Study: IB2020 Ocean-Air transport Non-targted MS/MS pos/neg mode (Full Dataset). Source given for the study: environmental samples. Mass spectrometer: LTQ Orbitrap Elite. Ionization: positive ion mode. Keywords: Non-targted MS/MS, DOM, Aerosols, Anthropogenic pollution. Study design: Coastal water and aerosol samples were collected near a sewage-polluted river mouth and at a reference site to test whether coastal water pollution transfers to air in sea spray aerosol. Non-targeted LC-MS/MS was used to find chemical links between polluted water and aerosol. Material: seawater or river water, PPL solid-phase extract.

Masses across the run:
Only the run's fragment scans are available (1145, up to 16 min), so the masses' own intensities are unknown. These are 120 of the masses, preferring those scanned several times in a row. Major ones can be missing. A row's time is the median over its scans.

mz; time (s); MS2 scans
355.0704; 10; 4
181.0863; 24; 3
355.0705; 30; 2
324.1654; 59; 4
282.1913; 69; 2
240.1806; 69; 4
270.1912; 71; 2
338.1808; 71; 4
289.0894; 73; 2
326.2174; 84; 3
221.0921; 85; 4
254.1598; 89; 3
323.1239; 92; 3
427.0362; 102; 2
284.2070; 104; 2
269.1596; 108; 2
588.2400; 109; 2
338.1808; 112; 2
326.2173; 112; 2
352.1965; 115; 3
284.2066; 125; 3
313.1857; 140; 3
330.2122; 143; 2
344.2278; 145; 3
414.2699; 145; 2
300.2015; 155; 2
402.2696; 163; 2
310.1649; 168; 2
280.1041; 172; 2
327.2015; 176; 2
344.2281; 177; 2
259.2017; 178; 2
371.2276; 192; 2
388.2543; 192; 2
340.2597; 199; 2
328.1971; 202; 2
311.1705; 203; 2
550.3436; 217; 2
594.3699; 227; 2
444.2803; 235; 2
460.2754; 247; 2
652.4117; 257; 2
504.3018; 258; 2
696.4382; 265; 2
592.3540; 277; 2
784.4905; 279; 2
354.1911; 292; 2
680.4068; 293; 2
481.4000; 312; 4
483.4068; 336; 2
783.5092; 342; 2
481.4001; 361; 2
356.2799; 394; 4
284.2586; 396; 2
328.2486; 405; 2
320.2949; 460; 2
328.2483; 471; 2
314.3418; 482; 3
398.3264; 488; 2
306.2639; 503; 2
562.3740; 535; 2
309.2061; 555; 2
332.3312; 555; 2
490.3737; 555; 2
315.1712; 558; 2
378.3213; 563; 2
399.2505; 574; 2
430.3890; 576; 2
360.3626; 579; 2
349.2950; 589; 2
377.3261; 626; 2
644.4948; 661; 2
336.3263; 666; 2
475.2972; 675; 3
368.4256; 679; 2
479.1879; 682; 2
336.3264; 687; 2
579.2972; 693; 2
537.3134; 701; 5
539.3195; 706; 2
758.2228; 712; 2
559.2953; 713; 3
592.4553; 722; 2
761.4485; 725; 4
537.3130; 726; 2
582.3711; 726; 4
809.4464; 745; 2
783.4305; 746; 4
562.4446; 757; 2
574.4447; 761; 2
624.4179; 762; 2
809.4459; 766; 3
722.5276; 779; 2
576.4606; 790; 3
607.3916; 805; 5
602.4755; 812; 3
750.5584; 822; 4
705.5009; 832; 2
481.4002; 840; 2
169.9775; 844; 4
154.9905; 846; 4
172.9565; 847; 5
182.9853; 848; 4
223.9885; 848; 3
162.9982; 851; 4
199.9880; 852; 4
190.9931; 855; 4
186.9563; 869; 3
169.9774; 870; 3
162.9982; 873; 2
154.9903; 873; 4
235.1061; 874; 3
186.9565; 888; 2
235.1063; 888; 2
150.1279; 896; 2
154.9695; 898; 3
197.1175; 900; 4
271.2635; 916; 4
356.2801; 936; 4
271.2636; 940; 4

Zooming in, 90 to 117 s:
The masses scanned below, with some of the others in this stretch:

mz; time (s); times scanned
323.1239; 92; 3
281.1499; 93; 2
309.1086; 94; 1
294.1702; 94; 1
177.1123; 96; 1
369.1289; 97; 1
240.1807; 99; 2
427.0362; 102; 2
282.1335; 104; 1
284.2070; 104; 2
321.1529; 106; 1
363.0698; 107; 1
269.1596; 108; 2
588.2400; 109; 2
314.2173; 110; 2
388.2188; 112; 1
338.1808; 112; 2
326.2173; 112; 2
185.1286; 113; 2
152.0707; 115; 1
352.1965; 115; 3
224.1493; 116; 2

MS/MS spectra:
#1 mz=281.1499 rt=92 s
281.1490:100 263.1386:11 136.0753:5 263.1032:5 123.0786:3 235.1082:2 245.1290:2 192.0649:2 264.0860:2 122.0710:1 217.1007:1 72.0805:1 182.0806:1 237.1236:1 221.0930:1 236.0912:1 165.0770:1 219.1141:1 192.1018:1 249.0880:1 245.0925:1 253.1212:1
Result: The ion is C14H21N2O4+. (p = 0.95).
Peak assignments:
  281.1490 = C14H21N2O4+ (precursor)
  263.1386 = C14H19N2O3+
  237.1236 = C12H17N2O3+
  236.0912 = C12H14NO4+
  192.1018 = C11H14NO2+
  192.0649 = C10H10NO3+
  182.0806 = C9H12NO3+
  136.0753 = C8H10NO+
  72.0805 = C4H10N+

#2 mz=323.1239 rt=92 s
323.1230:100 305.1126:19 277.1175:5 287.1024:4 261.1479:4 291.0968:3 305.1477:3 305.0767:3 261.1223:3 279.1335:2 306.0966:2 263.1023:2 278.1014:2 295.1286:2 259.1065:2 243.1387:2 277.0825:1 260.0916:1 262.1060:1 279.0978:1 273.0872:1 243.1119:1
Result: The ion is C15H19N2O6+. (p = 0.99).
Peak assignments:
  323.1230 = C15H19N2O6+ (precursor)
  306.0966 = C15H16NO6+
  305.1126 = C15H17N2O5+
  295.1286 = C14H19N2O5+
  291.0968 = C14H15N2O5+
  287.1024 = C15H15N2O4+
  279.1335 = C14H19N2O4+
  278.1014 = C14H16NO5+
  277.1175 = C14H17N2O4+
  263.1023 = C13H15N2O4+
  262.1060 = C14H16NO4+
  261.1223 = C14H17N2O3+
  260.0916 = C14H14NO4+
  259.1065 = C14H15N2O3+
  243.1119 = C14H15N2O2+

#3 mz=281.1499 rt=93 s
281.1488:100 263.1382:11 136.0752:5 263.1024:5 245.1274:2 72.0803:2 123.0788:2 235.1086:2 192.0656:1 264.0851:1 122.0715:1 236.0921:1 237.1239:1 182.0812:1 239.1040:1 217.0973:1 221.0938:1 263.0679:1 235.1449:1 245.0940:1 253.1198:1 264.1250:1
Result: The ion is C14H21N2O4+. (p = 0.95).
Peak assignments:
  281.1488 = C14H21N2O4+ (precursor)
  263.1382 = C14H19N2O3+
  245.1274 = C14H17N2O2+
  217.0973 = C12H13N2O2+
  192.0656 = C10H10NO3+
  182.0812 = C9H12NO3+
  136.0752 = C8H10NO+
  72.0803 = C4H10N+

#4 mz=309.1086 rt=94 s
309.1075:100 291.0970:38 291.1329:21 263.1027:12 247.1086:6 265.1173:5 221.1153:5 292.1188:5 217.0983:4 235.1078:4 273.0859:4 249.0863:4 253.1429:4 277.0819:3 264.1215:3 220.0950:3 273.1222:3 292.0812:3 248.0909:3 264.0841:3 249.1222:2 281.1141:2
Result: The ion is C14H17N2O6+. (p = 1.00).
Peak assignments:
  309.1075 = C14H17N2O6+ (precursor)
  292.0812 = C14H14NO6+
  291.0970 = C14H15N2O5+
  277.0819 = C13H13N2O5+
  273.0859 = C14H13N2O4+
  265.1173 = C13H17N2O4+
  263.1027 = C13H15N2O4+
  249.0863 = C12H13N2O4+
  248.0909 = C13H14NO4+
  235.1078 = C12H15N2O3+
Structure candidates, most likely first:
  Indicaxanthin, O=C([O-])C1=CC(=CC=[N+]2CCCC2C(=O)O)CC(C(=O)O)N1 as [M+H]+: 0.20
  O=C(O)C1=NC(C(=O)O)CC(C=CNC(CCCO)C(=O)O)=C1 as [M+H-H2O]+: 0.04
  not listed: 0.76

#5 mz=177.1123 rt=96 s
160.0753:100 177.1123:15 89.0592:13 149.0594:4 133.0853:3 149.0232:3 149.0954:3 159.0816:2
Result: Ion formula probably C8H17O4+.

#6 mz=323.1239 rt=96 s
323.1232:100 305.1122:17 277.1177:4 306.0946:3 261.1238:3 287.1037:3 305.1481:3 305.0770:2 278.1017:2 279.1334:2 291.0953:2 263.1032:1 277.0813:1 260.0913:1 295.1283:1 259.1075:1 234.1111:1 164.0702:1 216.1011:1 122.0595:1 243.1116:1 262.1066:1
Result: The ion is C15H19N2O6+. (p = 0.99).
Peak assignments:
  323.1232 = C15H19N2O6+ (precursor)
  305.1122 = C15H17N2O5+
  295.1283 = C14H19N2O5+
  279.1334 = C14H19N2O4+
  278.1017 = C14H16NO5+
  277.1177 = C14H17N2O4+
  277.0813 = C13H13N2O5+
  262.1066 = C14H16NO4+
  260.0913 = C14H14NO4+
  259.1075 = C14H15N2O3+
  243.1116 = C14H15N2O2+
  234.1111 = C13H16NO3+
  216.1011 = C13H14NO2+
  164.0702 = C9H10NO2+
  122.0595 = C7H8NO+

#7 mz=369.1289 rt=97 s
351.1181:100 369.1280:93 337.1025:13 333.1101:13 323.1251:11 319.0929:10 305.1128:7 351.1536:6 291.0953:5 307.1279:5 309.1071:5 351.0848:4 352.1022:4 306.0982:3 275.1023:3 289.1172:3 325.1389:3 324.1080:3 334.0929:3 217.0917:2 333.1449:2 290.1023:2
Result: Likely formula C16H20N2O8 ([M+H]+, ion C16H21N2O8+). (p = 0.84).
Peak assignments:
  369.1280 = C16H21N2O8+ (precursor)
  351.1181 = C16H19N2O7+
  337.1025 = C15H17N2O7+
  309.1071 = C14H17N2O6+
  307.1279 = C15H19N2O5+
  305.1128 = C15H17N2O5+

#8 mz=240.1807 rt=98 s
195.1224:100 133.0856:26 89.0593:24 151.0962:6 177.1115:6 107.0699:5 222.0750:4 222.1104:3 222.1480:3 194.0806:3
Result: Likely formula C10H22O5 ([M+NH4]+, ion C10H26NO5+). (p = 0.94).
Peak assignments:
  195.1224 = C8H19O5+
  177.1115 = C8H17O4+
  151.0962 = C6H15O4+
  107.0699 = C4H11O3+
  89.0593 = C4H9O2+
Structure candidates for C10H22O5 [M+NH4]+, most likely first:
  3,6,9,12-Tetraoxatetradecan-1-ol, CCOCCOCCOCCOCCO: 0.43
  not listed: 0.57

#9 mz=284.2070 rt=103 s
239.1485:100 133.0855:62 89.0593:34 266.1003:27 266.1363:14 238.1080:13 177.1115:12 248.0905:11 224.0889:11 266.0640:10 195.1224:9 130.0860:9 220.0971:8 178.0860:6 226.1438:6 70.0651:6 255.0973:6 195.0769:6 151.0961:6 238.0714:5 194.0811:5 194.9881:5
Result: Likely formula C12H26O6 ([M+NH4]+, ion C12H30NO6+). (p = 0.89). Class: Organooxygen compounds.
Peak assignments:
  239.1485 = C10H23O6+
  195.1224 = C8H19O5+
  151.0961 = C6H15O4+
  133.0855 = C6H13O3+
  89.0593 = C4H9O2+
Structure candidates for C12H26O6 [M+NH4]+, most likely first:
  3,6,9,12,15-Pentaoxaheptadecan-1-ol, CCOCCOCCOCCOCCOCCO: 0.41
  not listed: 0.59

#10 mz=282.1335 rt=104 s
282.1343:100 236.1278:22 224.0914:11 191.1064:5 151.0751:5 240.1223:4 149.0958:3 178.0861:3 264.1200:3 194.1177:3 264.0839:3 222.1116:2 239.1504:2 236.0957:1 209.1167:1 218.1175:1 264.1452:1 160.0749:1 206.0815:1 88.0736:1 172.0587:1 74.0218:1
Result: Likely formula C14H19NO5 ([M+H]+, ion C14H20NO5+). (p = 0.97). Class: Carboxylic acids and derivatives.
Peak assignments:
  282.1343 = C14H20NO5+ (precursor)
  240.1223 = C12H18NO4+
  236.1278 = C13H18NO3+
  224.0914 = C11H14NO4+
  222.1116 = C12H16NO3+
  218.1175 = C13H16NO2+
  209.1167 = C12H17O3+
  206.0815 = C11H12NO3+
  194.1177 = C11H16NO2+
  191.1064 = C12H15O2+
  178.0861 = C10H12NO2+
  160.0749 = C10H10NO+
  151.0751 = C9H11O2+
  149.0958 = C10H13O+

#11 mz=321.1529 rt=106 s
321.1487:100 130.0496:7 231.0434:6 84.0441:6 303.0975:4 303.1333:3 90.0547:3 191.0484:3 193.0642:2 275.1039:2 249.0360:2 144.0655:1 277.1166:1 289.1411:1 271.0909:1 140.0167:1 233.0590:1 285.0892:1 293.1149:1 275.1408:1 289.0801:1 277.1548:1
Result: Low-mass fragments fit 144.0655 C6H10NO3+, 130.0496 C5H8NO3+, 90.0547 C3H8NO2+, 84.0441 C4H6NO+. Possible markers: 84.0441 (glutamate or glutamine fragment). No formula scored well. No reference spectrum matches.

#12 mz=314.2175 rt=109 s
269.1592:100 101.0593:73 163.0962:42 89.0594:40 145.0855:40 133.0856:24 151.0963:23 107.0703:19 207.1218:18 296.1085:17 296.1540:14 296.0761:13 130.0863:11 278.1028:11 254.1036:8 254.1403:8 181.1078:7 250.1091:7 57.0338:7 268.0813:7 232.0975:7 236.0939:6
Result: Likely formula C13H28O7 ([M+NH4]+, ion C13H32NO7+). (p = 0.83).
Peak assignments:
  269.1592 = C11H25O7+
  163.0962 = C7H15O4+
  151.0963 = C6H15O4+
  145.0855 = C7H13O3+
  133.0856 = C6H13O3+
  107.0703 = C4H11O3+
  101.0593 = C5H9O2+
  89.0594 = C4H9O2+
  57.0338 = C3H5O+

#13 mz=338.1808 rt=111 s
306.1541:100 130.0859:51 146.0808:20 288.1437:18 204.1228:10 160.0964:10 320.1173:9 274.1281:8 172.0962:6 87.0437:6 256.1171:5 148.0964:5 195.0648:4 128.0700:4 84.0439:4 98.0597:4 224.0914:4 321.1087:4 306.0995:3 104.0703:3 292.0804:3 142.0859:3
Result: Likely formula C14H27NO8 ([M+H]+, ion C14H28NO8+). (p = 0.96). Class: Organooxygen compounds.
Peak assignments:
  306.1541 = C13H24NO7+
  288.1437 = C13H22NO6+
  274.1281 = C12H20NO6+
  256.1171 = C12H18NO5+
  204.1228 = C9H18NO4+
  172.0962 = C8H14NO3+
  160.0964 = C7H14NO3+
  148.0964 = C6H14NO3+
  146.0808 = C6H12NO3+
  130.0859 = C6H12NO2+
  128.0700 = C6H10NO2+
  87.0437 = C4H7O2+
  84.0439 = C4H6NO+

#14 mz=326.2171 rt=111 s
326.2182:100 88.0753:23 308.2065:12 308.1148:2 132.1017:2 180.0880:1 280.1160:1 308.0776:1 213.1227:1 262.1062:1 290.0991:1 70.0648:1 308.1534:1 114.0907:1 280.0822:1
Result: Likely formula C14H31NO7 ([M+H]+, ion C14H32NO7+). (p = 0.84).
Peak assignments:
  326.2182 = C14H32NO7+ (precursor)
  308.2065 = C14H30NO6+
  132.1017 = C6H14NO2+
  88.0753 = C4H10NO+
Structure candidates for C14H31NO7 [M+H]+, most likely first:
  OCCNCCOCCOCCOCCOCCOCCO: 0.49
  OCCOCCOCCOCCOCCN(CCO)CCO (in silico): 0.04
  not listed: 0.47

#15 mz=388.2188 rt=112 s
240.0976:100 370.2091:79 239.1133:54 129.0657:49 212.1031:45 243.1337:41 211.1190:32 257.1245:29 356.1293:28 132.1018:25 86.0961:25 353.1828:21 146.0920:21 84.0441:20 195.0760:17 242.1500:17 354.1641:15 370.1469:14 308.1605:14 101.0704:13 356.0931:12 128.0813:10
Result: Likely formula C16H29N5O6 ([M+H]+, ion C16H30N5O6+). (p = 0.96).
Peak assignments:
  308.1605 = C15H22N3O4+
  257.1245 = C10H17N4O4+
  243.1337 = C11H19N2O4+
  242.1500 = C11H20N3O3+
  240.0976 = C10H14N3O4+
  239.1133 = C10H15N4O3+
  212.1031 = C9H14N3O3+
  211.1190 = C9H15N4O2+
  195.0760 = C9H11N2O3+
  146.0920 = C5H12N3O2+
  132.1018 = C6H14NO2+
  129.0657 = C5H9N2O2+
  128.0813 = C5H10N3O+
  101.0704 = C4H9N2O+
  86.0961 = C5H12N+
  84.0441 = C4H6NO+
Structure candidates for C16H29N5O6 [M+H]+, most likely first:
  Gln-Gln-Leu, CC(C)CC(NC(=O)C(CCC(N)=O)NC(=O)C(N)CCC(N)=O)C(=O)O: 0.28
  Gln-Gln-Ile, CCC(C)C(NC(=O)C(CCC(N)=O)NC(=O)C(N)CCC(N)=O)C(=O)O: 0.15
  not listed: 0.57

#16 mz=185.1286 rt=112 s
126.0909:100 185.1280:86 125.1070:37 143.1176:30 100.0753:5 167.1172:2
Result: The ion is C9H17N2O2+. (p = 1.00). Class: Pyrrolidines.
Peak assignments:
  185.1280 = C9H17N2O2+ (precursor)
  143.1176 = C7H15N2O+
  126.0909 = C7H12NO+
  125.1070 = C7H13N2+
  100.0753 = C5H10NO+

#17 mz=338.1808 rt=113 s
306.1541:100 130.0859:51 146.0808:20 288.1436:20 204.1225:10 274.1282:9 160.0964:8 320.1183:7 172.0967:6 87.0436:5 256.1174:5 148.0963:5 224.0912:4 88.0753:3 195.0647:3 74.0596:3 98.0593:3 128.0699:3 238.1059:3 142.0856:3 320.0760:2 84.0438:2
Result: Likely formula C14H27NO8 ([M+H]+, ion C14H28NO8+). (p = 0.96). Class: Organooxygen compounds.
Peak assignments:
  306.1541 = C13H24NO7+
  288.1436 = C13H22NO6+
  274.1282 = C12H20NO6+
  256.1174 = C12H18NO5+
  204.1225 = C9H18NO4+
  172.0967 = C8H14NO3+
  160.0964 = C7H14NO3+
  148.0963 = C6H14NO3+
  146.0808 = C6H12NO3+
  130.0859 = C6H12NO2+
  87.0436 = C4H7O2+

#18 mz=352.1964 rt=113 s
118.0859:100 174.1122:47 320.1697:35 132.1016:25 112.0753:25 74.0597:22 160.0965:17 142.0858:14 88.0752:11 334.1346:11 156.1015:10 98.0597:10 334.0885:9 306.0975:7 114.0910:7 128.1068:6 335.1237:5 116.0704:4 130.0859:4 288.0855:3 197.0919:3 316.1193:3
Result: Likely formula C15H29NO8 ([M+H]+, ion C15H30NO8+). (p = 0.94).
Peak assignments:
  320.1697 = C14H26NO7+
  174.1122 = C8H16NO3+
  160.0965 = C7H14NO3+
  156.1015 = C8H14NO2+
  142.0858 = C7H12NO2+
  132.1016 = C6H14NO2+
  128.1068 = C7H14NO+
  118.0859 = C5H12NO2+
  116.0704 = C5H10NO2+
  114.0910 = C6H12NO+
  112.0753 = C6H10NO+
  98.0597 = C5H8NO+
  88.0752 = C4H10NO+
  74.0597 = C3H8NO+

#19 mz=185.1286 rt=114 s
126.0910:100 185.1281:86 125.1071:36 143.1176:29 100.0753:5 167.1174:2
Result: The ion is C9H17N2O2+. (p = 0.99).
Peak assignments:
  185.1281 = C9H17N2O2+ (precursor)
  143.1176 = C7H15N2O+
  126.0910 = C7H12NO+
  125.1071 = C7H13N2+
  100.0753 = C5H10NO+

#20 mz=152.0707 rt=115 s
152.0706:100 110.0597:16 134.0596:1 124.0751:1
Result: [M+H]+ of C8H9NO2, probably Acetaminophen, CC(=O)Nc1ccc(O)cc1. (p = 0.89).
Peak assignments:
  152.0706 = C8H10NO2+ (precursor)
  134.0596 = C8H8NO+
  110.0597 = C6H8NO+
Structure candidates for C8H9NO2 [M+H]+, most likely first:
  Acetaminophen, CC(=O)Nc1ccc(O)cc1: 0.89
  not listed: 0.11

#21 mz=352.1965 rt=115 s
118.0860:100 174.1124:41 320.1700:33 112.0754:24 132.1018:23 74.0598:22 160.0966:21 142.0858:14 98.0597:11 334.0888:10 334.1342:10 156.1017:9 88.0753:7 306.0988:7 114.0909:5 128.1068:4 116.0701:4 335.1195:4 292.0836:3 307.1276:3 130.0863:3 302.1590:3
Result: Likely formula C15H29NO8 ([M+H]+, ion C15H30NO8+). (p = 0.94).
Peak assignments:
  320.1700 = C14H26NO7+
  174.1124 = C8H16NO3+
  160.0966 = C7H14NO3+
  156.1017 = C8H14NO2+
  142.0858 = C7H12NO2+
  132.1018 = C6H14NO2+
  128.1068 = C7H14NO+
  118.0860 = C5H12NO2+
  116.0701 = C5H10NO2+
  114.0909 = C6H12NO+
  112.0754 = C6H10NO+
  98.0597 = C5H8NO+
  88.0753 = C4H10NO+
  74.0598 = C3H8NO+

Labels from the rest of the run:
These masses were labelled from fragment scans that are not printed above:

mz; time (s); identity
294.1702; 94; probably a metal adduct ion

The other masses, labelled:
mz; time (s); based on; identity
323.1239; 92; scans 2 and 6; C15H19N2O6+
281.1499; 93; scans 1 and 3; C14H21N2O4+
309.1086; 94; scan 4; C14H17N2O6+
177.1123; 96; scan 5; tentatively C8H17O4+
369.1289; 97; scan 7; probably C16H20N2O8 [M+H]+
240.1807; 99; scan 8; probably C10H22O5 [M+NH4]+, in a PEG-type series, so probably a contaminant
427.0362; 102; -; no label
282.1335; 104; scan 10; probably C14H19NO5 [M+H]+
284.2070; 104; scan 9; probably C12H26O6 [M+NH4]+, in a PEG-type series, so probably a contaminant
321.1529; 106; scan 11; no label
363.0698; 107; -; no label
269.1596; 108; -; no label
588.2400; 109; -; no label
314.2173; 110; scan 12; probably C13H28O7 [M+NH4]+
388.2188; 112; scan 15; probably C16H29N5O6 [M+H]+
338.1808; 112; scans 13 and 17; probably C14H27NO8 [M+H]+
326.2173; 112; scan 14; probably C14H31NO7 [M+H]+
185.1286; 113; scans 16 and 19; C9H17N2O2+
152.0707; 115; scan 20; likely Acetaminophen, C8H9NO2 [M+H]+
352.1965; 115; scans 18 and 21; probably C15H29NO8 [M+H]+
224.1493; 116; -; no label